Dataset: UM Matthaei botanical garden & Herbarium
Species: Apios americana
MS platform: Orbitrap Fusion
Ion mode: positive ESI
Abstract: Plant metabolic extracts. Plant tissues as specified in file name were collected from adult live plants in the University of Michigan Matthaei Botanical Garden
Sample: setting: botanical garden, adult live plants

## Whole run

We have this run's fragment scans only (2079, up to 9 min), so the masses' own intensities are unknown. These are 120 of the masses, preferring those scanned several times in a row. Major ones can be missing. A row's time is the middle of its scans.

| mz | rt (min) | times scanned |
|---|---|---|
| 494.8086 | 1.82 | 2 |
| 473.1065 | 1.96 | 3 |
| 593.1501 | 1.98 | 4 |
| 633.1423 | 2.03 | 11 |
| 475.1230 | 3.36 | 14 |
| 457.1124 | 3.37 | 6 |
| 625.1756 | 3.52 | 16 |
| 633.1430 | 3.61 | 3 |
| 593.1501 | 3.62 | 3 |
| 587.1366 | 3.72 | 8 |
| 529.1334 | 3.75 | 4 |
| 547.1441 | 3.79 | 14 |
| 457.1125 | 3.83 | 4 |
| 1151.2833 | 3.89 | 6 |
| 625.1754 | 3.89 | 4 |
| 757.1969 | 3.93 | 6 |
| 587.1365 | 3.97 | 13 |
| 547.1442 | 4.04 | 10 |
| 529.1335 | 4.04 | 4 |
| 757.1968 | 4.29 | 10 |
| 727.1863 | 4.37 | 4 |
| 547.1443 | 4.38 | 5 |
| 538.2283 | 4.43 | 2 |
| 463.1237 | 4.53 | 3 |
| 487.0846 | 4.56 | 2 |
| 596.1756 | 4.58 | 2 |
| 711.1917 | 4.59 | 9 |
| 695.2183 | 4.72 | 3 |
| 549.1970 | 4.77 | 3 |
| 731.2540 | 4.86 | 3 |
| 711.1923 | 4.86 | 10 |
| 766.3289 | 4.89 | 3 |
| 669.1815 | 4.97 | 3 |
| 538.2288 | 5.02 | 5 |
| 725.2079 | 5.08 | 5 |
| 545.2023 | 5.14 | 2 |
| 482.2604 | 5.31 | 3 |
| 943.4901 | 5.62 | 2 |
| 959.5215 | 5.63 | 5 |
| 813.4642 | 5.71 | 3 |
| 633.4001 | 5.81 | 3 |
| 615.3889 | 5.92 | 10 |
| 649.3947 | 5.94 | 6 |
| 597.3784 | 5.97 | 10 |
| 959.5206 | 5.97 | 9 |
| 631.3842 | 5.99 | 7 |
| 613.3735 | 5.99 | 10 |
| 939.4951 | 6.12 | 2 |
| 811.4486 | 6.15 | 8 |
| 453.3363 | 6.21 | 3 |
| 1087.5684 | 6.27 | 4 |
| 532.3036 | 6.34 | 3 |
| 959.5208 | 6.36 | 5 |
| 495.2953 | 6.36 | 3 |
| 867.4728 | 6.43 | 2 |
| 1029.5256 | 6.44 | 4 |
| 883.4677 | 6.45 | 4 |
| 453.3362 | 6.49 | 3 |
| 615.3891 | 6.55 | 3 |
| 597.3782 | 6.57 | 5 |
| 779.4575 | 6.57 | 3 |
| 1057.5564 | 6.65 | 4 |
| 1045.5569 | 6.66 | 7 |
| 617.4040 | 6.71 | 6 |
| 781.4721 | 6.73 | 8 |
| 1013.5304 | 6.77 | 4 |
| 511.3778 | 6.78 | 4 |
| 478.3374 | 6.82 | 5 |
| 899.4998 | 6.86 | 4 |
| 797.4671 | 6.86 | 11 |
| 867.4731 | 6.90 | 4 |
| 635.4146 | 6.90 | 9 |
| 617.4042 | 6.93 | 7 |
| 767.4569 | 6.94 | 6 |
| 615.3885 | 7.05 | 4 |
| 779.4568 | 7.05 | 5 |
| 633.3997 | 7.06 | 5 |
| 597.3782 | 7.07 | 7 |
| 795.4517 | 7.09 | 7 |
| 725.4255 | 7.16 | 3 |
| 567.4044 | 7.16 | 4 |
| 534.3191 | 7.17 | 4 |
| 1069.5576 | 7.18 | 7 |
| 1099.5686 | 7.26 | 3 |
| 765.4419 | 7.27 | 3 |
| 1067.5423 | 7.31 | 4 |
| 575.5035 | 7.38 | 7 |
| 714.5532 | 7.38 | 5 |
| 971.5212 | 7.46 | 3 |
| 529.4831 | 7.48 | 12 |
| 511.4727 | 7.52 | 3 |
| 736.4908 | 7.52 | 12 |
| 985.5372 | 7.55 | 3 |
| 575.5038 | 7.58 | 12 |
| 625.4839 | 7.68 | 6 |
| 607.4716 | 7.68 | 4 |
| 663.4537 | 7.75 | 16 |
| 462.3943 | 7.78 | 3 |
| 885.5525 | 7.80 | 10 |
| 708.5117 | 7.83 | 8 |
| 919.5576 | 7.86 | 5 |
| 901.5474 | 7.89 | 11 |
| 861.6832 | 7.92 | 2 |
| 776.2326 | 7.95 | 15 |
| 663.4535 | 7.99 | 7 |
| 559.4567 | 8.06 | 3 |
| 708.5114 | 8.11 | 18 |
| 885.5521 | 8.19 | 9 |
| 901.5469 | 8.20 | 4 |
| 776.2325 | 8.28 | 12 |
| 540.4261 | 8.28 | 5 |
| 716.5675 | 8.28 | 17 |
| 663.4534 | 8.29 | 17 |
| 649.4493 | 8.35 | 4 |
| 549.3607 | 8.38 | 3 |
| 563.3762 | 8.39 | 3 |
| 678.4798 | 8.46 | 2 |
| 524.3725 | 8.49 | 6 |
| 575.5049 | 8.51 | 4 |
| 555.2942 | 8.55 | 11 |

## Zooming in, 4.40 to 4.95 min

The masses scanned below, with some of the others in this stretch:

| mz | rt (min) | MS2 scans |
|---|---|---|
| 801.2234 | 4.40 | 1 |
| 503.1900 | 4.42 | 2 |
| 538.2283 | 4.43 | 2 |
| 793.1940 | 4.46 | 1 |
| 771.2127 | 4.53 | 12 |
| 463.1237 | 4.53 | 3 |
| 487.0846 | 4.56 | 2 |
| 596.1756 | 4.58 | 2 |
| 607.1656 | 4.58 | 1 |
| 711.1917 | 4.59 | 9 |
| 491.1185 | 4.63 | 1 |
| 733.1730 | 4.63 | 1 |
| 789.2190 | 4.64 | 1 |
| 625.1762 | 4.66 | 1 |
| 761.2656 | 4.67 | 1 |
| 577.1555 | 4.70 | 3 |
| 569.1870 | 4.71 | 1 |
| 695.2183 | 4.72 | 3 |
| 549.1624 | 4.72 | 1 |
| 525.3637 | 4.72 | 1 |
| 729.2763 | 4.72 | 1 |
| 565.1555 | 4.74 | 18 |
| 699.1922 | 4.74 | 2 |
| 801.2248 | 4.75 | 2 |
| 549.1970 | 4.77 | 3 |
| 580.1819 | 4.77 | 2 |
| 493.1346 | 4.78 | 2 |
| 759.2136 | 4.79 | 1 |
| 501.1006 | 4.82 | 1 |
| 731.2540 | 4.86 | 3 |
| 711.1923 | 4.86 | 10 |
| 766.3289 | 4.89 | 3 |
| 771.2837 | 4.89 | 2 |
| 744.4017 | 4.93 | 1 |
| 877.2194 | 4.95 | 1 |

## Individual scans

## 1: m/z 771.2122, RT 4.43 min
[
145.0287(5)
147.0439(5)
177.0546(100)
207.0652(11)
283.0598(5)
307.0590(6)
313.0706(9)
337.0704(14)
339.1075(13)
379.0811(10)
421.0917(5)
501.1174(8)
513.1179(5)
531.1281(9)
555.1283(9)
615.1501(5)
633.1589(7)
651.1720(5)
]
Composition C37H39O18+; not identified further.
Peaks: 145.0287 C9H5O2+ | 147.0439 C9H7O2+ | 177.0546 C10H9O3+ | 207.0652 C11H11O4+ | 283.0598 C16H11O5+ | 307.0590 C18H11O5+ | 313.0706 C17H13O6+ | 337.0704 C19H13O6+ | 339.1075 C16H19O8+ | 379.0811 C21H15O7+ | 421.0917 C23H17O8+ | 501.1174 C28H21O9+ | 513.1179 C29H21O9+ | 531.1281 C29H23O10+ | 633.1589 C33H29O13+ | 651.1720 C33H31O14+

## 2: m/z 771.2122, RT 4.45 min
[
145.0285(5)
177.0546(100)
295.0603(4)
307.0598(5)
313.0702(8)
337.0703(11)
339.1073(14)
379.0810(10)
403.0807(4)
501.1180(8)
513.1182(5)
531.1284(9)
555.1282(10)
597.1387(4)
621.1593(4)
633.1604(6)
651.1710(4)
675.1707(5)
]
Composition C37H39O18+; not identified further.
Peaks: 145.0285 C9H5O2+ | 177.0546 C10H9O3+ | 307.0598 C18H11O5+ | 313.0702 C17H13O6+ | 337.0703 C19H13O6+ | 339.1073 C16H19O8+ | 379.0810 C21H15O7+ | 501.1180 C28H21O9+ | 513.1182 C29H21O9+ | 531.1284 C29H23O10+ | 621.1593 C32H29O13+ | 633.1604 C33H29O13+ | 651.1710 C33H31O14+ | 675.1707 C35H31O14+

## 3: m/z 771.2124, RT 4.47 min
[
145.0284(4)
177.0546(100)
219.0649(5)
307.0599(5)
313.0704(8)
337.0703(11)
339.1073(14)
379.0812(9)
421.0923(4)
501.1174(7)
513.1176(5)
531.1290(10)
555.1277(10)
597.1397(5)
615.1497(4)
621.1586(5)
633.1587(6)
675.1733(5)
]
Composition C37H39O18+; not identified further.
Peaks: 145.0284 C9H5O2+ | 177.0546 C10H9O3+ | 219.0649 C12H11O4+ | 307.0599 C18H11O5+ | 313.0704 C17H13O6+ | 337.0703 C19H13O6+ | 339.1073 C16H19O8+ | 379.0812 C21H15O7+ | 421.0923 C23H17O8+ | 501.1174 C28H21O9+ | 513.1176 C29H21O9+ | 531.1290 C29H23O10+ | 621.1586 C32H29O13+ | 633.1587 C33H29O13+ | 675.1733 C35H31O14+

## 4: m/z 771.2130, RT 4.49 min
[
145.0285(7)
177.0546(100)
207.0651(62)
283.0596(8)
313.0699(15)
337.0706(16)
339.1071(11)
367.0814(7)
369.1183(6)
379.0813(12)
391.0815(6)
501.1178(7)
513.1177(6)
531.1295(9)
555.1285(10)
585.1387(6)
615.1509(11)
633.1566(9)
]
Composition C37H39O18+; not identified further. Likely class: Flavonoids.
Peaks: 145.0285 C9H5O2+ | 177.0546 C10H9O3+ | 207.0651 C11H11O4+ | 283.0596 C16H11O5+ | 313.0699 C17H13O6+ | 337.0706 C19H13O6+ | 339.1071 C16H19O8+ | 367.0814 C20H15O7+ | 369.1183 C17H21O9+ | 379.0813 C21H15O7+ | 391.0815 C22H15O7+ | 501.1178 C28H21O9+ | 513.1177 C29H21O9+ | 531.1295 C29H23O10+

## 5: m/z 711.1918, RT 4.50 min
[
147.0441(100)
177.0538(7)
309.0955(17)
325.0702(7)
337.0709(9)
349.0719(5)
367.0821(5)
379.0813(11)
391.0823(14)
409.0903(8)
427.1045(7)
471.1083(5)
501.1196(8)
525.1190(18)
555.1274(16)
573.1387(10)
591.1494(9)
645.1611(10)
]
Likely formula C35H34O16 ([M+H]+, ion C35H35O16+).
Peaks: 147.0441 C9H7O2+ | 177.0538 C10H9O3+ | 325.0702 C18H13O6+ | 337.0709 C19H13O6+ | 349.0719 C20H13O6+ | 367.0821 C20H15O7+ | 379.0813 C21H15O7+ | 391.0823 C22H15O7+ | 409.0903 C22H17O8+ | 427.1045 C22H19O9+ | 471.1083 C27H19O8+ | 501.1196 C28H21O9+ | 573.1387 C31H25O11+ | 591.1494 C31H27O12+ | 645.1611 C34H29O13+

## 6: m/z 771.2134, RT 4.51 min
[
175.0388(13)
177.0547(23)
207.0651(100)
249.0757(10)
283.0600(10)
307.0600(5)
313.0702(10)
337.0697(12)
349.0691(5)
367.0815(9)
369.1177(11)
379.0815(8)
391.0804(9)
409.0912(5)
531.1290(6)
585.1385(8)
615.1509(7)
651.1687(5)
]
Composition C37H39O18+; not identified further.
Peaks: 175.0388 C10H7O3+ | 177.0547 C10H9O3+ | 207.0651 C11H11O4+ | 249.0757 C13H13O5+ | 283.0600 C16H11O5+ | 307.0600 C18H11O5+ | 313.0702 C17H13O6+ | 337.0697 C19H13O6+ | 367.0815 C20H15O7+ | 369.1177 C17H21O9+ | 379.0815 C21H15O7+ | 391.0804 C22H15O7+ | 409.0912 C22H17O8+ | 531.1290 C29H23O10+ | 651.1687 C33H31O14+

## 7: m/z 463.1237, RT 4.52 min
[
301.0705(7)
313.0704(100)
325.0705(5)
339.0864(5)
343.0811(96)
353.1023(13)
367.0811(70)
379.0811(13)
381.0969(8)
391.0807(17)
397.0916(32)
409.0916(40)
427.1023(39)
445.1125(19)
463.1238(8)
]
Composition C22H23O11+; not identified further.
Peaks: 301.0705 C16H13O6+ | 313.0704 C17H13O6+ | 325.0705 C18H13O6+ | 339.0864 C19H15O6+ | 343.0811 C18H15O7+ | 353.1023 C20H17O6+ | 367.0811 C20H15O7+ | 379.0811 C21H15O7+ | 381.0969 C21H17O7+ | 391.0807 C22H15O7+ | 397.0916 C21H17O8+ | 409.0916 C22H17O8+ (loss of 3 H2O) | 427.1023 C22H19O9+ (loss of 2 H2O) | 445.1125 C22H21O10+ (loss of H2O) | 463.1238 C22H23O11+ (precursor)

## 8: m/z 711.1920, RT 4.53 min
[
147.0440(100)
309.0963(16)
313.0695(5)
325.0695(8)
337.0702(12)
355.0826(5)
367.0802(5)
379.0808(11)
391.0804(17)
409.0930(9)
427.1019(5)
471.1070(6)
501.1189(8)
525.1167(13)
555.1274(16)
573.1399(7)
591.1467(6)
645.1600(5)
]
Likely formula C35H34O16 ([M+H]+, ion C35H35O16+).
Peaks: 147.0440 C9H7O2+ | 309.0963 C15H17O7+ | 313.0695 C17H13O6+ | 325.0695 C18H13O6+ | 337.0702 C19H13O6+ | 355.0826 C19H15O7+ | 367.0802 C20H15O7+ | 379.0808 C21H15O7+ | 391.0804 C22H15O7+ | 409.0930 C22H17O8+ | 427.1019 C22H19O9+ | 471.1070 C27H19O8+ | 501.1189 C28H21O9+ | 573.1399 C31H25O11+ | 645.1600 C34H29O13+

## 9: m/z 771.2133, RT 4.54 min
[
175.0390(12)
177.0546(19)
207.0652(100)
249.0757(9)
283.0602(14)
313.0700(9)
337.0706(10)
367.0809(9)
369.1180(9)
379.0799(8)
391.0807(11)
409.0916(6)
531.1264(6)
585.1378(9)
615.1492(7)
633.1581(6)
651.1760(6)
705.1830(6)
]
Composition C37H39O18+; not identified further.
Peaks: 175.0390 C10H7O3+ | 177.0546 C10H9O3+ | 207.0652 C11H11O4+ | 249.0757 C13H13O5+ | 283.0602 C16H11O5+ | 313.0700 C17H13O6+ | 337.0706 C19H13O6+ | 367.0809 C20H15O7+ | 369.1180 C17H21O9+ | 379.0799 C21H15O7+ | 391.0807 C22H15O7+ | 409.0916 C22H17O8+ | 531.1264 C29H23O10+ | 633.1581 C33H29O13+ | 705.1830 C36H33O15+

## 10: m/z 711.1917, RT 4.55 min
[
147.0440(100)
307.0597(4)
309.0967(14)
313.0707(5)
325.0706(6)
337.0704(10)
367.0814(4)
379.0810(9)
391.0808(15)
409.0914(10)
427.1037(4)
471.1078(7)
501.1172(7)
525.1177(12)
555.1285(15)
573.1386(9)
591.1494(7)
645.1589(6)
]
Likely formula C35H34O16 ([M+H]+, ion C35H35O16+).
Peaks: 147.0440 C9H7O2+ | 307.0597 C18H11O5+ | 309.0967 C15H17O7+ | 313.0707 C17H13O6+ | 325.0706 C18H13O6+ | 337.0704 C19H13O6+ | 379.0810 C21H15O7+ | 391.0808 C22H15O7+ | 409.0914 C22H17O8+ | 471.1078 C27H19O8+ | 501.1172 C28H21O9+ | 573.1386 C31H25O11+ | 591.1494 C31H27O12+ | 645.1589 C34H29O13+

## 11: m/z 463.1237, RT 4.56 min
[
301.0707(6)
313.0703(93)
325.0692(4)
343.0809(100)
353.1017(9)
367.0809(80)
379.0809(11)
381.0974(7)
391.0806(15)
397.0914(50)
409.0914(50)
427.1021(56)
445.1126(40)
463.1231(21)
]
Composition C22H23O11+; not identified further. Likely class: Flavonoids.
Peaks: 301.0707 C16H13O6+ | 313.0703 C17H13O6+ | 343.0809 C18H15O7+ | 353.1017 C20H17O6+ | 367.0809 C20H15O7+ | 379.0809 C21H15O7+ | 381.0974 C21H17O7+ | 391.0806 C22H15O7+ | 397.0914 C21H17O8+ | 409.0914 C22H17O8+ (loss of 3 H2O) | 427.1021 C22H19O9+ (loss of 2 H2O) | 445.1126 C22H21O10+ (loss of H2O) | 463.1231 C22H23O11+ (precursor)

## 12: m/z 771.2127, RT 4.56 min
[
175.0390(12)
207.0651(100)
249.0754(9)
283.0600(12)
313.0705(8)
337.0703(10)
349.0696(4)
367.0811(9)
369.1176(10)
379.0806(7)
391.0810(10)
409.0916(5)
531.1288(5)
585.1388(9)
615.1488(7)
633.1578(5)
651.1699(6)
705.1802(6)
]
Composition C37H39O18+; not identified further.
Peaks: 175.0390 C10H7O3+ | 207.0651 C11H11O4+ | 249.0754 C13H13O5+ | 283.0600 C16H11O5+ | 313.0705 C17H13O6+ | 337.0703 C19H13O6+ | 349.0696 C20H13O6+ | 367.0811 C20H15O7+ | 369.1176 C17H21O9+ | 379.0806 C21H15O7+ | 391.0810 C22H15O7+ | 409.0916 C22H17O8+ | 531.1288 C29H23O10+ | 633.1578 C33H29O13+ | 651.1699 C33H31O14+ | 705.1802 C36H33O15+

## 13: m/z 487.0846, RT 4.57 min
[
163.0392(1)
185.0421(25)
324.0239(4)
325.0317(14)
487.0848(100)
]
[M+Na]+ of C21H20O12; a weak lead is Hyperoside, O=c1c(OC2OC(CO)C(O)C(O)C2O)c(-c2ccc(O)c(O)c2)oc2cc(O)cc(O)c12 or something close to it.
Peaks: 163.0392 C9H7O3+ | 185.0421 C6H10NaO5+ | 324.0239 C15H9NaO7+• | 325.0317 C15H10NaO7+ | 487.0848 C21H20NaO12+ (precursor)

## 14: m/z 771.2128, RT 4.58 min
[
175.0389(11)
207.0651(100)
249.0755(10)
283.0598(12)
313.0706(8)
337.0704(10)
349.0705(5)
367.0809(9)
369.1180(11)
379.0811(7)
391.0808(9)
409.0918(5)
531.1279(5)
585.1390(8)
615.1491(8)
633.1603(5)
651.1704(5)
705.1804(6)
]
Composition C37H39O18+; not identified further.
Peaks: 175.0389 C10H7O3+ | 207.0651 C11H11O4+ | 249.0755 C13H13O5+ | 283.0598 C16H11O5+ | 313.0706 C17H13O6+ | 337.0704 C19H13O6+ | 349.0705 C20H13O6+ | 367.0809 C20H15O7+ | 369.1180 C17H21O9+ | 379.0811 C21H15O7+ | 391.0808 C22H15O7+ | 409.0918 C22H17O8+ | 531.1279 C29H23O10+ | 633.1603 C33H29O13+ | 651.1704 C33H31O14+ | 705.1804 C36H33O15+

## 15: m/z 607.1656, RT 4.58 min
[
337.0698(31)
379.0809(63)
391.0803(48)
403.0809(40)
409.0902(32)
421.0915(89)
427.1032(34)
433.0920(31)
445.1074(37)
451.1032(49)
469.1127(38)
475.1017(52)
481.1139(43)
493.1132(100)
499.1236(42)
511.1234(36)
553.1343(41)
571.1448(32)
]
Likely formula C28H30O15 ([M+H]+, ion C28H31O15+). Likely class: Flavonoids.
Peaks: 337.0698 C19H13O6+ | 379.0809 C21H15O7+ | 409.0902 C22H17O8+ | 427.1032 C22H19O9+ | 469.1127 C24H21O10+ | 475.1017 C26H19O9+ | 481.1139 C25H21O10+ | 493.1132 C26H21O10+ | 499.1236 C25H23O11+ | 511.1234 C26H23O11+ | 553.1343 C28H25O12+ (loss of 3 H2O) | 571.1448 C28H27O13+ (loss of 2 H2O)

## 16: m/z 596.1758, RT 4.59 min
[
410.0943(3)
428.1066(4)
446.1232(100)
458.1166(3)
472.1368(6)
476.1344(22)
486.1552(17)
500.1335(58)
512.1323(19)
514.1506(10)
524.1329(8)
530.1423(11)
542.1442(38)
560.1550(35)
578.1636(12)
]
Ion formula probably C30H30NO12+.
Peaks: 446.1232 C25H20NO7+ | 476.1344 C26H22NO8+ | 486.1552 C28H24NO7+ | 500.1335 C28H22NO8+ | 514.1506 C29H24NO8+ | 524.1329 C30H22NO8+ | 542.1442 C30H24NO9+ (loss of 3 H2O) | 560.1550 C30H26NO10+ (loss of 2 H2O) | 578.1636 C30H28NO11+ (loss of H2O)

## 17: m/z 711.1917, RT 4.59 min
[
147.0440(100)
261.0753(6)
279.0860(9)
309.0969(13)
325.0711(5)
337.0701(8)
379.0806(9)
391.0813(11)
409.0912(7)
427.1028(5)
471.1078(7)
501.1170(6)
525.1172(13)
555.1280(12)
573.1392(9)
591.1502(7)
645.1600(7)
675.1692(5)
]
Likely formula C35H34O16 ([M+H]+, ion C35H35O16+).
Peaks: 147.0440 C9H7O2+ | 261.0753 C14H13O5+ | 279.0860 C14H15O6+ | 309.0969 C15H17O7+ | 325.0711 C18H13O6+ | 337.0701 C19H13O6+ | 379.0806 C21H15O7+ | 391.0813 C22H15O7+ | 409.0912 C22H17O8+ | 427.1028 C22H19O9+ | 471.1078 C27H19O8+ | 501.1170 C28H21O9+ | 573.1392 C31H25O11+ | 591.1502 C31H27O12+ | 645.1600 C34H29O13+ | 675.1692 C35H31O14+ (loss of 2 H2O)

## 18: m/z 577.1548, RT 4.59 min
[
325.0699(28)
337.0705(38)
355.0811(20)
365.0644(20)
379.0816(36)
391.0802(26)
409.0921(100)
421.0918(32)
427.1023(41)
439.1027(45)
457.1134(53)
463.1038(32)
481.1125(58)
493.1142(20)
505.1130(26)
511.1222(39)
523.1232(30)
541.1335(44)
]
Composition C27H29O14+; not identified further.
Ranked candidates for C27H30O15 [M+H-H2O]+: 0.20 Vicenin 2, O=c1cc(-c2ccc(O)cc2)oc2c(C3OC(CO)C(O)C(O)C3O)c(O)c(C3OC(CO)C(O)C(O)C3O)c(O)c12 | 0.06 O=c1c(-c2ccc(O)cc2)coc2c(C3OC(CO)C(O)C(O)C3O)c(O)c(C3OC(CO)C(O)C(O)C3O)c(O)c12 | 0.74 other
Peaks: 325.0699 C18H13O6+ | 337.0705 C19H13O6+ | 355.0811 C19H15O7+ | 365.0644 C20H13O7+ | 379.0816 C21H15O7+ | 409.0921 C22H17O8+ | 427.1023 C22H19O9+ | 439.1027 C23H19O9+ | 457.1134 C23H21O10+ | 463.1038 C25H19O9+ | 481.1125 C25H21O10+ | 493.1142 C26H21O10+ | 505.1130 C27H21O10+ | 511.1222 C26H23O11+ | 523.1232 C27H23O11+ (loss of 3 H2O) | 541.1335 C27H25O12+ (loss of 2 H2O)

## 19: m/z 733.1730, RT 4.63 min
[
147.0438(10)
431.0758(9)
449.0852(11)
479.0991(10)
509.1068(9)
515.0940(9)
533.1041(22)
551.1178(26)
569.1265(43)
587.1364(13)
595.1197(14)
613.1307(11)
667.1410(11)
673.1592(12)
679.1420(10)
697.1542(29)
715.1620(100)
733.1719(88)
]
Elutes with scan 5, and the two masses fit one molecule, C35H34O16, as [M+H]+ there and [M+Na]+ here. That would make the ion C35H34NaO16+.
Peaks: 147.0438 C9H7O2+ | 515.0940 C26H20NaO10+ | 533.1041 C26H22NaO11+ | 587.1364 C26H28NaO14+ | 595.1197 C31H24NaO11+ | 613.1307 C31H26NaO12+ | 715.1620 C35H32NaO15+ (loss of H2O) | 733.1719 C35H34NaO16+ (precursor)

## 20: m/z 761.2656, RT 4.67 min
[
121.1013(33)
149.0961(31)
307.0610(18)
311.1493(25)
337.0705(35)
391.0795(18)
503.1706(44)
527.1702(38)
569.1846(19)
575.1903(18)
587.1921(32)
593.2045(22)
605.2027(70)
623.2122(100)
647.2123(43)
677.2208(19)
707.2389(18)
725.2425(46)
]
Low-mass fragments fit 121.1013 C9H13+.

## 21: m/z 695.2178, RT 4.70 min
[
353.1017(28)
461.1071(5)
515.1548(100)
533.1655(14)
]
Likely formula C32H38O17 ([M+H]+, ion C32H39O17+). This scan alone may not settle the call.
Peaks: 353.1017 C20H17O6+ | 461.1071 C22H21O11+ | 515.1548 C26H27O11+ | 533.1655 C26H29O12+

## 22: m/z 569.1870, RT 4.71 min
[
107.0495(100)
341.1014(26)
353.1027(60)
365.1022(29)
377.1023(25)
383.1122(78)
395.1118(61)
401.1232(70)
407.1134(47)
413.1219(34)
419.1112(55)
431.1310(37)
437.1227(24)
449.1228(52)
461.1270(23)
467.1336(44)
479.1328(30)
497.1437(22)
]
Likely formula C26H32O14 ([M+H]+, ion C26H33O14+).
Peaks: 107.0495 C7H7O+ | 341.1014 C19H17O6+ | 401.1232 C21H21O8+ | 407.1134 C23H19O7+ | 419.1112 C24H19O7+ | 437.1227 C24H21O8+ | 449.1228 C25H21O8+ | 461.1270 C19H25O13+ | 467.1336 C25H23O9+ | 479.1328 C26H23O9+ | 497.1437 C26H25O10+

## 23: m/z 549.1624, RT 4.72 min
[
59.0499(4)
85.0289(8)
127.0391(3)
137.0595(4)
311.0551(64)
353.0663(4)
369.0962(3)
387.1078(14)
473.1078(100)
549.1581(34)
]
Ion formula probably C26H29O13+. This scan alone may not settle the call.
Peaks: 59.0499 C3H7O+ | 85.0289 C4H5O2+ | 137.0595 C8H9O2+ | 311.0551 C17H11O6+ | 387.1078 C20H19O8+ | 473.1078 C23H21O11+ (loss of C3H8O2) | 549.1581 C26H29O13+ (precursor)

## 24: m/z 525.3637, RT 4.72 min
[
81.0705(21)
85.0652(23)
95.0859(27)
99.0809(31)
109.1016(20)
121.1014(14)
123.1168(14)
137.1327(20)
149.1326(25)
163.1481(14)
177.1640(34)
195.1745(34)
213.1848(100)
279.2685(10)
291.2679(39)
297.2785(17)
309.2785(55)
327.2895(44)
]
Likely formula C26H52O10 ([M+H]+, ion C26H53O10+). This scan alone may not settle the call.
Peaks: 81.0705 C6H9+ | 85.0652 C5H9O+ | 95.0859 C7H11+ | 99.0809 C6H11O+ | 109.1016 C8H13+ | 121.1014 C9H13+ | 123.1168 C9H15+ | 137.1327 C10H17+ | 149.1326 C11H17+ | 163.1481 C12H19+ | 177.1640 C13H21+ | 195.1745 C13H23O+ | 213.1848 C13H25O2+ | 279.2685 C19H35O+ | 297.2785 C19H37O2+ | 327.2895 C20H39O3+

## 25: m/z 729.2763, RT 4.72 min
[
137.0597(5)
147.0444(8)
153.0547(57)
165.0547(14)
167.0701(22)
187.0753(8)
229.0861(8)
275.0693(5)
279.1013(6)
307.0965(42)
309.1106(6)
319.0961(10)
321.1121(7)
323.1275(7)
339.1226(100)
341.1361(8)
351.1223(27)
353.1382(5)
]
Composition C37H45O15+; not identified further.
Peaks: 137.0597 C8H9O2+ | 147.0444 C9H7O2+ | 153.0547 C8H9O3+ | 165.0547 C9H9O3+ | 167.0701 C9H11O3+ | 187.0753 C12H11O2+ | 229.0861 C14H13O3+ | 275.0693 C18H11O3+ | 279.1013 C18H15O3+ | 307.0965 C19H15O4+ | 319.0961 C20H15O4+ | 321.1121 C20H17O4+ | 323.1275 C20H19O4+ | 339.1226 C20H19O5+ | 351.1223 C21H19O5+ | 353.1382 C21H21O5+

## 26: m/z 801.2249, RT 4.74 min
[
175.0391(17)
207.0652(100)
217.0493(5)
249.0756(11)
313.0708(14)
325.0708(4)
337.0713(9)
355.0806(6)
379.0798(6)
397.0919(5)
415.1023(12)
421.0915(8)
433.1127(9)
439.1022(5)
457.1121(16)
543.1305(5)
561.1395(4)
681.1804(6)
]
Likely formula C38H40O19 ([M+H]+, ion C38H41O19+).
Ranked candidates for C38H40O19 [M+H]+: 0.29 COc1cc(C=CC(=O)OC2C(c3c(O)c(C4OC(CO)C(O)C(O)C4O)c(O)c4c(=O)cc(-c5ccc(O)cc5)oc34)OC(CO)C(O)C2O)cc(OC)c1O | 0.16 COc1cc(C=CC(=O)OC2C(c3c(O)c(C4OC(CO)C(O)C(O)C4O)c4oc(-c5ccc(O)cc5)cc(=O)c4c3O)OC(CO)C(O)C2O)cc(OC)c1O | 0.55 other
Peaks: 175.0391 C10H7O3+ | 207.0652 C11H11O4+ | 217.0493 C12H9O4+ | 249.0756 C13H13O5+ | 313.0708 C17H13O6+ | 325.0708 C18H13O6+ | 337.0713 C19H13O6+ | 355.0806 C19H15O7+ | 379.0798 C21H15O7+ | 397.0919 C21H17O8+ | 415.1023 C21H19O9+ | 421.0915 C23H17O8+ | 433.1127 C21H21O10+ | 439.1022 C23H19O9+ | 457.1121 C23H21O10+ | 543.1305 C30H23O10+ | 681.1804 C34H33O15+

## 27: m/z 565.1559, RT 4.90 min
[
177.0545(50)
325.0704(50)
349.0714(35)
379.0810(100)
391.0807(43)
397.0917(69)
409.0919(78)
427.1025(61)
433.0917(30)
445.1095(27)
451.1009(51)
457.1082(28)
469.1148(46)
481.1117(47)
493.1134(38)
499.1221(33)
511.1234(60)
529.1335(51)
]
Composition C26H29O14+; not identified further.
Peaks: 177.0545 C10H9O3+ | 325.0704 C18H13O6+ | 397.0917 C21H17O8+ | 427.1025 C22H19O9+ | 433.0917 C24H17O8+ | 451.1009 C24H19O9+ | 469.1148 C24H21O10+ | 481.1117 C25H21O10+ | 493.1134 C26H21O10+ | 499.1221 C25H23O11+ | 511.1234 C26H23O11+ (loss of 3 H2O) | 529.1335 C26H25O12+ (loss of 2 H2O)

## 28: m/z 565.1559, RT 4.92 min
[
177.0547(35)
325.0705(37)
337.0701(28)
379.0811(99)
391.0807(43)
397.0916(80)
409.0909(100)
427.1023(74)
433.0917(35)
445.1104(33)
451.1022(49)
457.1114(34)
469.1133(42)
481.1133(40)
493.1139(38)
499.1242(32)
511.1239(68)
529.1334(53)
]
Composition C26H29O14+; not identified further.
Peaks: 177.0547 C10H9O3+ | 325.0705 C18H13O6+ | 337.0701 C19H13O6+ | 397.0916 C21H17O8+ | 427.1023 C22H19O9+ | 433.0917 C24H17O8+ | 451.1022 C24H19O9+ | 457.1114 C23H21O10+ | 469.1133 C24H21O10+ | 481.1133 C25H21O10+ | 493.1139 C26H21O10+ | 499.1242 C25H23O11+ | 511.1239 C26H23O11+ (loss of 3 H2O) | 529.1334 C26H25O12+ (loss of 2 H2O)

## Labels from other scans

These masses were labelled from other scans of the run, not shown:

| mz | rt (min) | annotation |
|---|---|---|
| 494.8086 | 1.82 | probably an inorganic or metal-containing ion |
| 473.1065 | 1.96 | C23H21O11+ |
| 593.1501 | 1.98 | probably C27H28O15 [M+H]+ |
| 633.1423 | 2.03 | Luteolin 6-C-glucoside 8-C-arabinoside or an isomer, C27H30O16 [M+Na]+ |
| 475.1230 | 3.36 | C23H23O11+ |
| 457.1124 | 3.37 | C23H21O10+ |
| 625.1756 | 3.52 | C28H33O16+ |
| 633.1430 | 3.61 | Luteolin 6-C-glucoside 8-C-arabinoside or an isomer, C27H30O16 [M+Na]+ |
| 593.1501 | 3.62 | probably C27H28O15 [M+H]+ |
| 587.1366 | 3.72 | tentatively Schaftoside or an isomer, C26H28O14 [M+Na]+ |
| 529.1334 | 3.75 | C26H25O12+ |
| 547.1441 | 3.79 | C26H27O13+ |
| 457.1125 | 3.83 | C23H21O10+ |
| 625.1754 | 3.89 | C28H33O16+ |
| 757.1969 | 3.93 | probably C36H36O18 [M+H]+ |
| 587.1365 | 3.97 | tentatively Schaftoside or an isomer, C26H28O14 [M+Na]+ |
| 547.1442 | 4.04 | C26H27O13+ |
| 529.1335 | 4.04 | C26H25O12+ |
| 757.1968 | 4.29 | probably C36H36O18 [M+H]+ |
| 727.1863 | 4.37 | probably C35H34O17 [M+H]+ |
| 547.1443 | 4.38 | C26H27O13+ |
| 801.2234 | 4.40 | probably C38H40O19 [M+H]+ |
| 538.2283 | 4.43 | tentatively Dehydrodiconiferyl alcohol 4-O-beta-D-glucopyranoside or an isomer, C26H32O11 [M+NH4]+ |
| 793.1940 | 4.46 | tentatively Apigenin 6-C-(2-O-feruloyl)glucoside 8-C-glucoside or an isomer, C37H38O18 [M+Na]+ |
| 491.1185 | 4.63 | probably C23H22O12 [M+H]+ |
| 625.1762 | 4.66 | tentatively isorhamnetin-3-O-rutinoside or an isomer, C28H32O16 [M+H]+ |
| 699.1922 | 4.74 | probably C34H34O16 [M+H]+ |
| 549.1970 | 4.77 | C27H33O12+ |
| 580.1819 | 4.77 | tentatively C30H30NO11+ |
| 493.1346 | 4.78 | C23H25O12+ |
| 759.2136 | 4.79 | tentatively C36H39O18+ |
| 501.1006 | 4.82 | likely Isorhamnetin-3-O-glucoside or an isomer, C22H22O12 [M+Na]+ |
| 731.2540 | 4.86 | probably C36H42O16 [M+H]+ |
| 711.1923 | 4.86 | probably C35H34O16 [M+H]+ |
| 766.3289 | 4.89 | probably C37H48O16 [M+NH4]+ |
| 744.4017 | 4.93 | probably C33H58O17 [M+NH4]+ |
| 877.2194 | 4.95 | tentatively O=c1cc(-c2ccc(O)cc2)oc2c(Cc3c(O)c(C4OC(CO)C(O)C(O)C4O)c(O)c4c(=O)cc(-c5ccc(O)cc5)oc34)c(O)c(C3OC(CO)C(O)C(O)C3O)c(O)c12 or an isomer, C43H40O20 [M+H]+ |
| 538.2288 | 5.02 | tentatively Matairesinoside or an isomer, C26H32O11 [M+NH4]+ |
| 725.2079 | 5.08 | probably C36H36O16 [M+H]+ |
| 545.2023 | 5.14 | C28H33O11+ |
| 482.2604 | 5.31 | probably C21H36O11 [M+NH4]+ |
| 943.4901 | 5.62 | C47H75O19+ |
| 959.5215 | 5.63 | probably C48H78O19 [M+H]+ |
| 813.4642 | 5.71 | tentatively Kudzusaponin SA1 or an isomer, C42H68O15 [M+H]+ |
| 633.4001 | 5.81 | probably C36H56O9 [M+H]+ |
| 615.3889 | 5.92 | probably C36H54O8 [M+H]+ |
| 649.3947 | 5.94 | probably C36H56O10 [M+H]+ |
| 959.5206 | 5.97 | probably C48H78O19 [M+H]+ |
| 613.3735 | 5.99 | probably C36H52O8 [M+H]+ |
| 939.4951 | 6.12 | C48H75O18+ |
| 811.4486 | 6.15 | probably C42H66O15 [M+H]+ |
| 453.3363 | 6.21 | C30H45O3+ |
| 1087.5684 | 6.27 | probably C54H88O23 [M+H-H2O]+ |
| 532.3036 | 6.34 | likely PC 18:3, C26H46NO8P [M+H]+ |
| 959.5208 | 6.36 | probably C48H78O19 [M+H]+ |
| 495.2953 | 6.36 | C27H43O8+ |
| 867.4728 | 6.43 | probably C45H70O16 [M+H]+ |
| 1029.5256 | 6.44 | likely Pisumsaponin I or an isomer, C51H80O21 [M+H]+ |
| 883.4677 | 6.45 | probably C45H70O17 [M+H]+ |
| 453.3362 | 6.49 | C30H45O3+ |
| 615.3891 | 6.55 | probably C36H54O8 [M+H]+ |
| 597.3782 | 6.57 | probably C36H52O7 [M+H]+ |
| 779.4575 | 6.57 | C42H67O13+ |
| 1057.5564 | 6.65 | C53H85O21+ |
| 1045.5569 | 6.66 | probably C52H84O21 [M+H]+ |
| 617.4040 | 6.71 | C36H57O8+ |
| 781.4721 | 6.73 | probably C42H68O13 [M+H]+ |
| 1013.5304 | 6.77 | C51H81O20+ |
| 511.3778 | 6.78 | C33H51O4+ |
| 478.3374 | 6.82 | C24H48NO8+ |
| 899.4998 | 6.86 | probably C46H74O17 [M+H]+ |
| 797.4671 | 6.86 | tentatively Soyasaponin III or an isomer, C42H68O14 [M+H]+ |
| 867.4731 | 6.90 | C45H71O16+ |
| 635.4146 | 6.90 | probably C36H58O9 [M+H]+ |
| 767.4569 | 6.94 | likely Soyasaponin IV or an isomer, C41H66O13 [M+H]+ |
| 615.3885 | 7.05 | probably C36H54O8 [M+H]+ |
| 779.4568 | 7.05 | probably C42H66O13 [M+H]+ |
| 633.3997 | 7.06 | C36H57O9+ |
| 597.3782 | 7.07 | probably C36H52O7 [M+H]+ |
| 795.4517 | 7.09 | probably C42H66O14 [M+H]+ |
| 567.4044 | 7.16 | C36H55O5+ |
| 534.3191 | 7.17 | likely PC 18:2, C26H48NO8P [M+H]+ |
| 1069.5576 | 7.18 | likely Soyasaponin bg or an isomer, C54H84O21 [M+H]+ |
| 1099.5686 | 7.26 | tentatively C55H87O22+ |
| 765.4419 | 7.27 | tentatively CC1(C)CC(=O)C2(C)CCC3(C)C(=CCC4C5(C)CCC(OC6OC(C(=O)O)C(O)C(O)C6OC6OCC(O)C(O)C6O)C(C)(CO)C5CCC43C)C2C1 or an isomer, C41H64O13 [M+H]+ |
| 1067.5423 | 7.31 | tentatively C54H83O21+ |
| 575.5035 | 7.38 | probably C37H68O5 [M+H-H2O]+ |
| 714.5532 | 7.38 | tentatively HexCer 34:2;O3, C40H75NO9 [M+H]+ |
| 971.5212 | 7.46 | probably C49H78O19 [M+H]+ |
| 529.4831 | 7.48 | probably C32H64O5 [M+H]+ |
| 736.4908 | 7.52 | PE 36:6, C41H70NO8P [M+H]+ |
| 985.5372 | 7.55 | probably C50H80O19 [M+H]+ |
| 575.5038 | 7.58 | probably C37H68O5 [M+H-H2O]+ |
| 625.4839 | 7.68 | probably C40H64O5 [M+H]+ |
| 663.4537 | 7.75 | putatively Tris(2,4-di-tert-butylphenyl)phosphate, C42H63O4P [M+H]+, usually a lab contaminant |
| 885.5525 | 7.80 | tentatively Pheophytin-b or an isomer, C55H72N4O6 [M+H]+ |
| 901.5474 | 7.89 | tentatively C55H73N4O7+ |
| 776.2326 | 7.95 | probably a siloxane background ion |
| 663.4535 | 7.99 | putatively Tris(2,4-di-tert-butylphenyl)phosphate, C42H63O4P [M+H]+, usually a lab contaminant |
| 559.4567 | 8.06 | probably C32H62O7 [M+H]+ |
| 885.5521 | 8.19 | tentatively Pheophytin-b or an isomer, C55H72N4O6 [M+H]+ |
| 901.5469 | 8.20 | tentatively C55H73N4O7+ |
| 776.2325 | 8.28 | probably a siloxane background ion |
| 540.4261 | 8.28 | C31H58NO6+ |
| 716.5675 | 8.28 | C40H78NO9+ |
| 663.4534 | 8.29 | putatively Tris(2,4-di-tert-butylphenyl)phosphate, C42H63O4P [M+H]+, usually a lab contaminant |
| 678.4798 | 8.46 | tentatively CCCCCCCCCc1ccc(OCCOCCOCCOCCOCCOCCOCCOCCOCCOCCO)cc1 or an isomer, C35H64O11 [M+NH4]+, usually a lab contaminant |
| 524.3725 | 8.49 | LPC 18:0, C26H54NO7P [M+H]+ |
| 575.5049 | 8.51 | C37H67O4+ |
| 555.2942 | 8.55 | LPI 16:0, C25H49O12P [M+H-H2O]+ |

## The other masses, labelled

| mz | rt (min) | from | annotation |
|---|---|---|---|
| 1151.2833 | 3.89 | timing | probably [2M+Na]+ of the molecule that gives 587.1365 (tentatively Schaftoside or an isomer) |
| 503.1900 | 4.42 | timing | probably [M+H-H2O]+ of the molecule that gives 538.2283 (C26H32O11) |
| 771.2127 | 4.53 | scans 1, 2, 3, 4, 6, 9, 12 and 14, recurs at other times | C37H39O18+ (perhaps background, or a peak's tail) |
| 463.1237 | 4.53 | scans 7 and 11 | C22H23O11+ |
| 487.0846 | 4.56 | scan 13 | tentatively Hyperoside or an isomer, C21H20O12 [M+Na]+ |
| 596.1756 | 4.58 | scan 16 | tentatively C30H30NO12+ |
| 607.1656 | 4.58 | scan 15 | probably C28H30O15 [M+H]+ |
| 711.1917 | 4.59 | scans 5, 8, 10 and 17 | probably C35H34O16 [M+H]+ |
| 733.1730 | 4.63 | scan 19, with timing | tentatively C35H34NaO16+, though it may just be [M+K]+ of the molecule that gives 695.2183 (C32H38O17) |
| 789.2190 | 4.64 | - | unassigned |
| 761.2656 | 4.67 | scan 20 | unassigned |
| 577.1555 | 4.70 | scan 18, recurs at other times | C27H29O14+ (perhaps background, or a peak's tail) |
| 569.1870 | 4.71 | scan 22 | probably C26H32O14 [M+H]+ |
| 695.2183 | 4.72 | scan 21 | probably C32H38O17 [M+H]+ |
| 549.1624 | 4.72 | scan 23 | tentatively C26H29O13+ |
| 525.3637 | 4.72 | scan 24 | probably C26H52O10 [M+H]+ |
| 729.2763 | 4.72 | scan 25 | C37H45O15+ |
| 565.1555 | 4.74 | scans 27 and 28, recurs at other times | C26H29O14+ (perhaps background, or a peak's tail) |
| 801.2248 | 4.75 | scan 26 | probably C38H40O19 [M+H]+ |
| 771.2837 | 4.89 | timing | probably [M+Na]+ of the molecule that gives 766.3289 (C37H48O16) |
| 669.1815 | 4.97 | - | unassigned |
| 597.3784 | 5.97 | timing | probably [M+H-H2O]+ of the molecule that gives 615.3889 (C36H54O8) |
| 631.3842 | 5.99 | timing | probably [M+H-H2O]+ of the molecule that gives 649.3947 (C36H56O10) |
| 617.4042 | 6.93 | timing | probably [M+H-H2O]+ of the molecule that gives 635.4146 (C36H58O9) |
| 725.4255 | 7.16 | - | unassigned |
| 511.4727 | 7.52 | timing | probably [M+H-H2O]+ of the molecule that gives 529.4831 (C32H64O5) |
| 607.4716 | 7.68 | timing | probably [M+H-H2O]+ of the molecule that gives 625.4839 (C40H64O5) |
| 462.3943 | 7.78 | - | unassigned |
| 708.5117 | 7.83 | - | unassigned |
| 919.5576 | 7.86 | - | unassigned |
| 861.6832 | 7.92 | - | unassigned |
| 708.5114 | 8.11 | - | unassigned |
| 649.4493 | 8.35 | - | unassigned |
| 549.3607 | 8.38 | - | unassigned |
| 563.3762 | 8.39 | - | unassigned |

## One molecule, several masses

- At 3.97 min, 2 masses probably come from one molecule, tentatively Schaftoside or an isomer (C26H28O14): 587.1365 [M+Na]+ and 1151.2833 [2M+Na]+.
- At 4.43 min, 2 masses probably come from one molecule, tentatively Dehydrodiconiferyl alcohol 4-O-beta-D-glucopyranoside or an isomer (C26H32O11): 538.2283 [M+NH4]+ and 503.1900 [M+H-H2O]+.
- At 4.89 min, 2 masses probably come from one molecule, C37H48O16: 766.3289 [M+NH4]+ and 771.2837 [M+Na]+.
- At 5.92 min, 2 masses probably come from one molecule, C36H54O8: 615.3889 [M+H]+ and 597.3784 [M+H-H2O]+.
- At 5.94 min, 2 masses probably come from one molecule, C36H56O10: 649.3947 [M+H]+ and 631.3842 [M+H-H2O]+.
- At 6.90 min, 2 masses probably come from one molecule, C36H58O9: 635.4146 [M+H]+ and 617.4042 [M+H-H2O]+.
- At 7.48 min, 2 masses probably come from one molecule, C32H64O5: 529.4831 [M+H]+ and 511.4727 [M+H-H2O]+.
- At 7.68 min, 2 masses probably come from one molecule, C40H64O5: 625.4839 [M+H]+ and 607.4716 [M+H-H2O]+.